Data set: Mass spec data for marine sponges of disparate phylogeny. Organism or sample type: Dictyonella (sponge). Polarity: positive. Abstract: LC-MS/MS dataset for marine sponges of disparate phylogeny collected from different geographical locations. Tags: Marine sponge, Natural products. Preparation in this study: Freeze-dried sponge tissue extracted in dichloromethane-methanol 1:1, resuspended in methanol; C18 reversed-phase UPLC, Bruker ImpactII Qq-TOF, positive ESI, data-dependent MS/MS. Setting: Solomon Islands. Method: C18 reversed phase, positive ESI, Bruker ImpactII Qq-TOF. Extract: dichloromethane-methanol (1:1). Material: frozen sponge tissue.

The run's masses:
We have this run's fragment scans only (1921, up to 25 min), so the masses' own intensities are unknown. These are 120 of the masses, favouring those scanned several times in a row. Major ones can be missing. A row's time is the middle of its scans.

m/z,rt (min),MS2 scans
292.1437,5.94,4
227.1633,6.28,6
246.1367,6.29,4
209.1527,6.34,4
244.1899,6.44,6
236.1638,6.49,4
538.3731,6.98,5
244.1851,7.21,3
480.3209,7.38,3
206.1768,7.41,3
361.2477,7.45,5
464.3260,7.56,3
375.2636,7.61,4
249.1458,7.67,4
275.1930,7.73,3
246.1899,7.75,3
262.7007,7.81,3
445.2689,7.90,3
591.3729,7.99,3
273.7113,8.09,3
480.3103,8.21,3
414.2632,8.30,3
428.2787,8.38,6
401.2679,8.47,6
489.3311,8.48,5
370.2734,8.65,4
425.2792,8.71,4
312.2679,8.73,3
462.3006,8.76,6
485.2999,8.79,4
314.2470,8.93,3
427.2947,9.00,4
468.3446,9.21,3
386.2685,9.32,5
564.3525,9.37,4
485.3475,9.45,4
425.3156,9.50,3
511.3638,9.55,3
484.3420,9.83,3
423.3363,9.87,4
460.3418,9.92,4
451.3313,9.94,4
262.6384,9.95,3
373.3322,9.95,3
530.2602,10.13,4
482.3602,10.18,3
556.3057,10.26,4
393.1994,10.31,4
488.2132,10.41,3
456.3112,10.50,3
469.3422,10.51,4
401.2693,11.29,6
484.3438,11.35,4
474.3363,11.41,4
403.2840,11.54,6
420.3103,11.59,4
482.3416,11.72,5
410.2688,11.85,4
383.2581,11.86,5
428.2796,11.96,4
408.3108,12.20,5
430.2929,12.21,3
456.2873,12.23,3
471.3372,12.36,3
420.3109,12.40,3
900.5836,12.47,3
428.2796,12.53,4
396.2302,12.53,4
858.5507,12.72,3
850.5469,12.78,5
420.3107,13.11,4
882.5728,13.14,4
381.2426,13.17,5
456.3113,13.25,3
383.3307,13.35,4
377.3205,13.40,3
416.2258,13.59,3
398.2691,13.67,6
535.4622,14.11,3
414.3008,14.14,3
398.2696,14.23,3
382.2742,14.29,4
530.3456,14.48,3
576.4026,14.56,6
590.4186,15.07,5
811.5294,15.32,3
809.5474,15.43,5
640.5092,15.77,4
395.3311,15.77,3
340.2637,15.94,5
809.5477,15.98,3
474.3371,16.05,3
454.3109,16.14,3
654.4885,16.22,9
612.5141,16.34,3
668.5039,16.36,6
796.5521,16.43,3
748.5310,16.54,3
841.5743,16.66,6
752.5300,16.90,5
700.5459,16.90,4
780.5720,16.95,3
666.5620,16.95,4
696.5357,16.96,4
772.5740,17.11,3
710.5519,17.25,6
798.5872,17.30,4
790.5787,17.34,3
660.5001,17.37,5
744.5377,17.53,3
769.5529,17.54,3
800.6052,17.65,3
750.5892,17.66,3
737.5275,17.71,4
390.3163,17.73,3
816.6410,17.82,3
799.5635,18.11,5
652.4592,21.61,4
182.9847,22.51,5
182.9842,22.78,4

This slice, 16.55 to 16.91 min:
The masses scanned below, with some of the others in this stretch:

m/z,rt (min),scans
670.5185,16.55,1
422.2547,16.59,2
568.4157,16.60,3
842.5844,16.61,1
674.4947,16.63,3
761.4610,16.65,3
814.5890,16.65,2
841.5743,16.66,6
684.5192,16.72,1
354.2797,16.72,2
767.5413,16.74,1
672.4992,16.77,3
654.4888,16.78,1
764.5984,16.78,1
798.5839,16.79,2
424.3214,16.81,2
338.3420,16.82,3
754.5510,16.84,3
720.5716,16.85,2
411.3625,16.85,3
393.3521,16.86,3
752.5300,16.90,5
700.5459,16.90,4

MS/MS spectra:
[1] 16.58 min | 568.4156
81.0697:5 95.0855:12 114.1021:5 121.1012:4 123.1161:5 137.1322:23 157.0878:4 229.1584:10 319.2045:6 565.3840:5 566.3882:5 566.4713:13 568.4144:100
Ion formula probably C39H54NO2+. Confidence 0.64.
Peak formulas, by exact mass:
- 568.4144 = C39H54NO2+ precursor
- 319.2045 = C23H27O+
- 229.1584 = C16H21O+
- 95.0855 = C7H11+
- 81.0697 = C6H9+

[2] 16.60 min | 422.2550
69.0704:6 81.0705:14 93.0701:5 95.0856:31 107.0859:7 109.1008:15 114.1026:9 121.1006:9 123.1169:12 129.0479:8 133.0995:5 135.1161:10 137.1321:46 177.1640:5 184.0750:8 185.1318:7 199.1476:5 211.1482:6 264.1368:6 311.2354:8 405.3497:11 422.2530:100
Tentative formulas, best first: C23H36NO6+ 0.38. Low-mass fragments fit 109.1008 C8H13+, 107.0859 C8H11+, 95.0856 C7H11+, 93.0701 C7H9+, 81.0705 C6H9+, 69.0704 C5H9+.

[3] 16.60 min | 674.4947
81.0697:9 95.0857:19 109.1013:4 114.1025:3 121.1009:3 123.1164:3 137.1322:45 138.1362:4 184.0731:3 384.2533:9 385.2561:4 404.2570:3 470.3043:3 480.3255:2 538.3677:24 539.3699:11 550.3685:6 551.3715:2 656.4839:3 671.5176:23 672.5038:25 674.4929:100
Low-mass fragments fit 109.1013 C8H13+, 95.0857 C7H11+, 81.0697 C6H9+.

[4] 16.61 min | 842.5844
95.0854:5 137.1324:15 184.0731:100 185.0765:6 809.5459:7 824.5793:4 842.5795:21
Ion C46H85NO10P+, likely [M+H]+ of C46H84NO10P; structure open. Confidence 0.78.
Peak formulas, by exact mass:
- 824.5793 = C46H83NO9P+
- 184.0731 = C5H15NO4P+
- 95.0854 = C7H11+

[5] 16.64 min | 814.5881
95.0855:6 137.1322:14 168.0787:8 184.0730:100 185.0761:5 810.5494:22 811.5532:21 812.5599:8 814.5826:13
Tentatively the lipid PS 39:1 (C45H86NO10P, [M+H-H2O]+). Confidence 0.58.
Peak formulas, by exact mass:
- 184.0730 = C5H15NO4P+
- 168.0787 = C5H15NO3P+
- 95.0855 = C7H11+

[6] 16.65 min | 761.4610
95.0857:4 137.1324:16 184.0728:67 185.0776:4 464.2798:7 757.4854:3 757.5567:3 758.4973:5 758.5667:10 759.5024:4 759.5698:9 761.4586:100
Low-mass fragments fit 95.0857 C7H11+.

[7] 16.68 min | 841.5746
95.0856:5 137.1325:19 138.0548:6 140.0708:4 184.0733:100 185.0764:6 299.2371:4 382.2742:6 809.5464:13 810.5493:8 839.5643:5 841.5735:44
Losses from the precursor: CH4O to 809.5464. Low-mass fragments fit 95.0856 C7H11+.

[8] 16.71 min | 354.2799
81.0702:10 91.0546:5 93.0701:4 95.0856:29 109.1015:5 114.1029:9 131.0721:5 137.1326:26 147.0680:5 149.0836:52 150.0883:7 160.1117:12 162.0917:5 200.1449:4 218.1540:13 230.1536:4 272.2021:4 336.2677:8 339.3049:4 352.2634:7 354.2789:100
Ion formula probably C24H36NO+. Confidence 0.64.
Peak formulas, by exact mass:
- 354.2789 = C24H36NO+ precursor
- 336.2677 = C24H34N+
- 272.2021 = C18H26NO+
- 230.1536 = C15H20NO+
- 218.1540 = C14H20NO+
- 200.1449 = C14H18N+
- 162.0917 = C10H12NO+
- 160.1117 = C11H14N+
- 109.1015 = C8H13+
- 95.0856 = C7H11+
- 93.0701 = C7H9+
- 91.0546 = C7H7+
- 81.0702 = C6H9+

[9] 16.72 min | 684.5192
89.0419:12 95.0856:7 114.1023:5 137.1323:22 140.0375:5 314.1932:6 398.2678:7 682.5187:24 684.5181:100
Low-mass fragments fit 95.0856 C7H11+.

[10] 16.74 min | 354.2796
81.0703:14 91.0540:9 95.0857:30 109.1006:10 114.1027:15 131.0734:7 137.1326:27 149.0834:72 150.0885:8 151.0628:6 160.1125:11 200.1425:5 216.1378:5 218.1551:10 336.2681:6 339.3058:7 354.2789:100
Ion formula probably C24H36NO+. Confidence 0.64.
Peak formulas, by exact mass:
- 354.2789 = C24H36NO+ precursor
- 336.2681 = C24H34N+
- 218.1551 = C14H20NO+
- 216.1378 = C14H18NO+
- 200.1425 = C14H18N+
- 160.1125 = C11H14N+
- 109.1006 = C8H13+
- 95.0857 = C7H11+
- 91.0540 = C7H7+
- 81.0703 = C6H9+

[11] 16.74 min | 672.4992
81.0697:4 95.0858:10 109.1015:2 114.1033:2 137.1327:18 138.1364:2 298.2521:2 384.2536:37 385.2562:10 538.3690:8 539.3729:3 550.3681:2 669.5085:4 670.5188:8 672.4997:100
Low-mass fragments fit 109.1015 C8H13+, 95.0858 C7H11+, 81.0697 C6H9+.

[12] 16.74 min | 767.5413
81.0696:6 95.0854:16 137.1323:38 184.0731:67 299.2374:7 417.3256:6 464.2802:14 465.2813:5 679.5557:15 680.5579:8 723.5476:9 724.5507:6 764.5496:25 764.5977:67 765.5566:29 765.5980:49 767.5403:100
Low-mass fragments fit 95.0854 C7H11+, 81.0696 C6H9+.

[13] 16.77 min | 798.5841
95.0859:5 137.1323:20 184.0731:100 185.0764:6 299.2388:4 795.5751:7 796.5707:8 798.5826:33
Low-mass fragments fit 95.0859 C7H11+.

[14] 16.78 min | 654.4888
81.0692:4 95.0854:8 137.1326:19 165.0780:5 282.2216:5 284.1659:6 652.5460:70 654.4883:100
Low-mass fragments fit 95.0854 C7H11+.

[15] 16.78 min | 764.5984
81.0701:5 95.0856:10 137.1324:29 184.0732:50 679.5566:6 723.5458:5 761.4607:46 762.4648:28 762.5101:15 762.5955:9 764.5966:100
Low-mass fragments fit 95.0856 C7H11+, 81.0701 C6H9+.

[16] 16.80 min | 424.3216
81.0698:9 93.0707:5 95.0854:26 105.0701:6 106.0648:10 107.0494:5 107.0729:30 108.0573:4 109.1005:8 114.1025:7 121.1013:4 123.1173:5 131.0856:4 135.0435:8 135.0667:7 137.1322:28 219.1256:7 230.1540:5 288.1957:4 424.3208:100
Ion formula probably C28H42NO2+. Confidence 0.58.
Peak formulas, by exact mass:
- 424.3208 = C28H42NO2+ precursor
- 288.1957 = C18H26NO2+
- 230.1540 = C15H20NO+
- 135.0435 = C8H7O2+
- 131.0856 = C10H11+
- 109.1005 = C8H13+
- 107.0494 = C7H7O+
- 106.0648 = C7H8N+
- 105.0701 = C8H9+
- 95.0854 = C7H11+
- 93.0707 = C7H9+
- 81.0698 = C6H9+

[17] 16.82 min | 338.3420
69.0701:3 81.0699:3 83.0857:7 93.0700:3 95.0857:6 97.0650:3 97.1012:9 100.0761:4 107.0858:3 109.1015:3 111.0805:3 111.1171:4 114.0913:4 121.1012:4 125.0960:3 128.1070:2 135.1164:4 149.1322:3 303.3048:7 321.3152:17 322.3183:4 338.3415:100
Ion C22H44NO+, likely [M+H]+ of C22H43NO; structure open. Confidence 0.98. Likely class: Fatty Acyls.
Peak formulas, by exact mass:
- 338.3415 = C22H44NO+ precursor
- 321.3152 = C22H41O+
- 303.3048 = C22H39+
- 149.1322 = C11H17+
- 135.1164 = C10H15+
- 128.1070 = C7H14NO+
- 125.0960 = C8H13O+
- 114.0913 = C6H12NO+
- 111.1171 = C8H15+
- 111.0805 = C7H11O+
- 109.1015 = C8H13+
- 107.0858 = C8H11+
- 100.0761 = C5H10NO+
- 97.1012 = C7H13+
- 97.0650 = C6H9O+
- 95.0857 = C7H11+
- 93.0700 = C7H9+
- 83.0857 = C6H11+
- 81.0699 = C6H9+
- 69.0701 = C5H9+

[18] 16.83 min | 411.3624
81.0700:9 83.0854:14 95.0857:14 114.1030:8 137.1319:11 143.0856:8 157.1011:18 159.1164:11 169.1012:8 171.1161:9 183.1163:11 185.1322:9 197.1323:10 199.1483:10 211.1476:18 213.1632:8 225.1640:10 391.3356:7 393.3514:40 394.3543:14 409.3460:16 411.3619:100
Ion formula C29H47O+; adduct and structure open. Confidence 0.99. Likely class: Steroids and steroid derivatives.
Peak formulas, by exact mass:
- 411.3619 = C29H47O+ precursor
- 393.3514 = C29H45+
- 225.1640 = C17H21+
- 213.1632 = C16H21+
- 211.1476 = C16H19+
- 199.1483 = C15H19+
- 197.1323 = C15H17+
- 185.1322 = C14H17+
- 183.1163 = C14H15+
- 171.1161 = C13H15+
- 169.1012 = C13H13+
- 159.1164 = C12H15+
- 157.1011 = C12H13+
- 143.0856 = C11H11+
- 95.0857 = C7H11+
- 83.0854 = C6H11+
- 81.0700 = C6H9+

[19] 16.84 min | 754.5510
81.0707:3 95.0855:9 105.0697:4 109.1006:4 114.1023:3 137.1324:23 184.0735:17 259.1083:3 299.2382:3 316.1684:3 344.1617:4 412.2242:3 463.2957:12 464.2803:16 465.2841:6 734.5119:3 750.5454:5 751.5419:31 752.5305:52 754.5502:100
Low-mass fragments fit 105.0697 C8H9+, 95.0855 C7H11+, 81.0707 C6H9+.

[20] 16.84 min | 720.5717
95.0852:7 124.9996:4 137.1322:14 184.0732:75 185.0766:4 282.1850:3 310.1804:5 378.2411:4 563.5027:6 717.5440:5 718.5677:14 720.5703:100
Low-mass fragments fit 95.0852 C7H11+.

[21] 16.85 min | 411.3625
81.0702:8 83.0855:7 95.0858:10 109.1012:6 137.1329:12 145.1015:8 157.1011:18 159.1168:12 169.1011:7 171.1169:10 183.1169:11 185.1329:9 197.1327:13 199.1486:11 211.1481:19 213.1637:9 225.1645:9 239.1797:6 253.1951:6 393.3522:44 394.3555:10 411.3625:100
Ion formula C29H47O+; adduct and structure open. Confidence 0.99. Likely class: Steroids and steroid derivatives.
Peak formulas, by exact mass:
- 411.3625 = C29H47O+ precursor
- 393.3522 = C29H45+
- 253.1951 = C19H25+
- 239.1797 = C18H23+
- 225.1645 = C17H21+
- 213.1637 = C16H21+
- 211.1481 = C16H19+
- 199.1486 = C15H19+
- 197.1327 = C15H17+
- 185.1329 = C14H17+
- 183.1169 = C14H15+
- 171.1169 = C13H15+
- 169.1011 = C13H13+
- 159.1168 = C12H15+
- 157.1011 = C12H13+
- 145.1015 = C11H13+
- 109.1012 = C8H13+
- 95.0858 = C7H11+
- 83.0855 = C6H11+
- 81.0702 = C6H9+

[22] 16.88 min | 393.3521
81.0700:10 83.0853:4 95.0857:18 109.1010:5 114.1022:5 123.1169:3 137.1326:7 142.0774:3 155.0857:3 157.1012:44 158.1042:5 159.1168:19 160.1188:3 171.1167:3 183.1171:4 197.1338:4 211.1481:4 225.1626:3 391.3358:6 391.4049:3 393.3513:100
Ion formula probably C29H45+. A better scan would help confirm this. Confidence 0.89.
Peak formulas, by exact mass:
- 393.3513 = C29H45+ precursor
- 225.1626 = C17H21+
- 211.1481 = C16H19+
- 197.1338 = C15H17+
- 183.1171 = C14H15+
- 171.1167 = C13H15+
- 159.1168 = C12H15+
- 157.1012 = C12H13+
- 155.0857 = C12H11+
- 109.1010 = C8H13+
- 95.0857 = C7H11+
- 83.0853 = C6H11+
- 81.0700 = C6H9+

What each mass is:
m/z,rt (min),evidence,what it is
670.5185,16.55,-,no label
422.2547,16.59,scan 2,no label
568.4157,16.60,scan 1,tentatively C39H54NO2+
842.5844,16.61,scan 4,probably C46H84NO10P [M+H]+
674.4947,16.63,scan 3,no label
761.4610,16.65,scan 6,no label
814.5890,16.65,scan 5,"tentatively PS 39:1, C45H86NO10P [M+H-H2O]+"
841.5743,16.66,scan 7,no label
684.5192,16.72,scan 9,no label
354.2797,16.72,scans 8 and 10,tentatively C24H36NO+
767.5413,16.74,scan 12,no label
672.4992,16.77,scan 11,no label
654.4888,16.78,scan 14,no label
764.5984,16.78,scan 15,no label
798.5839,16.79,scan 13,no label
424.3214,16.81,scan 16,tentatively C28H42NO2+
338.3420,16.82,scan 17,probably C22H43NO [M+H]+
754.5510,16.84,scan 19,no label
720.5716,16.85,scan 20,no label
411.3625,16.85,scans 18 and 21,C29H47O+
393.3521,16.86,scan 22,tentatively C29H45+
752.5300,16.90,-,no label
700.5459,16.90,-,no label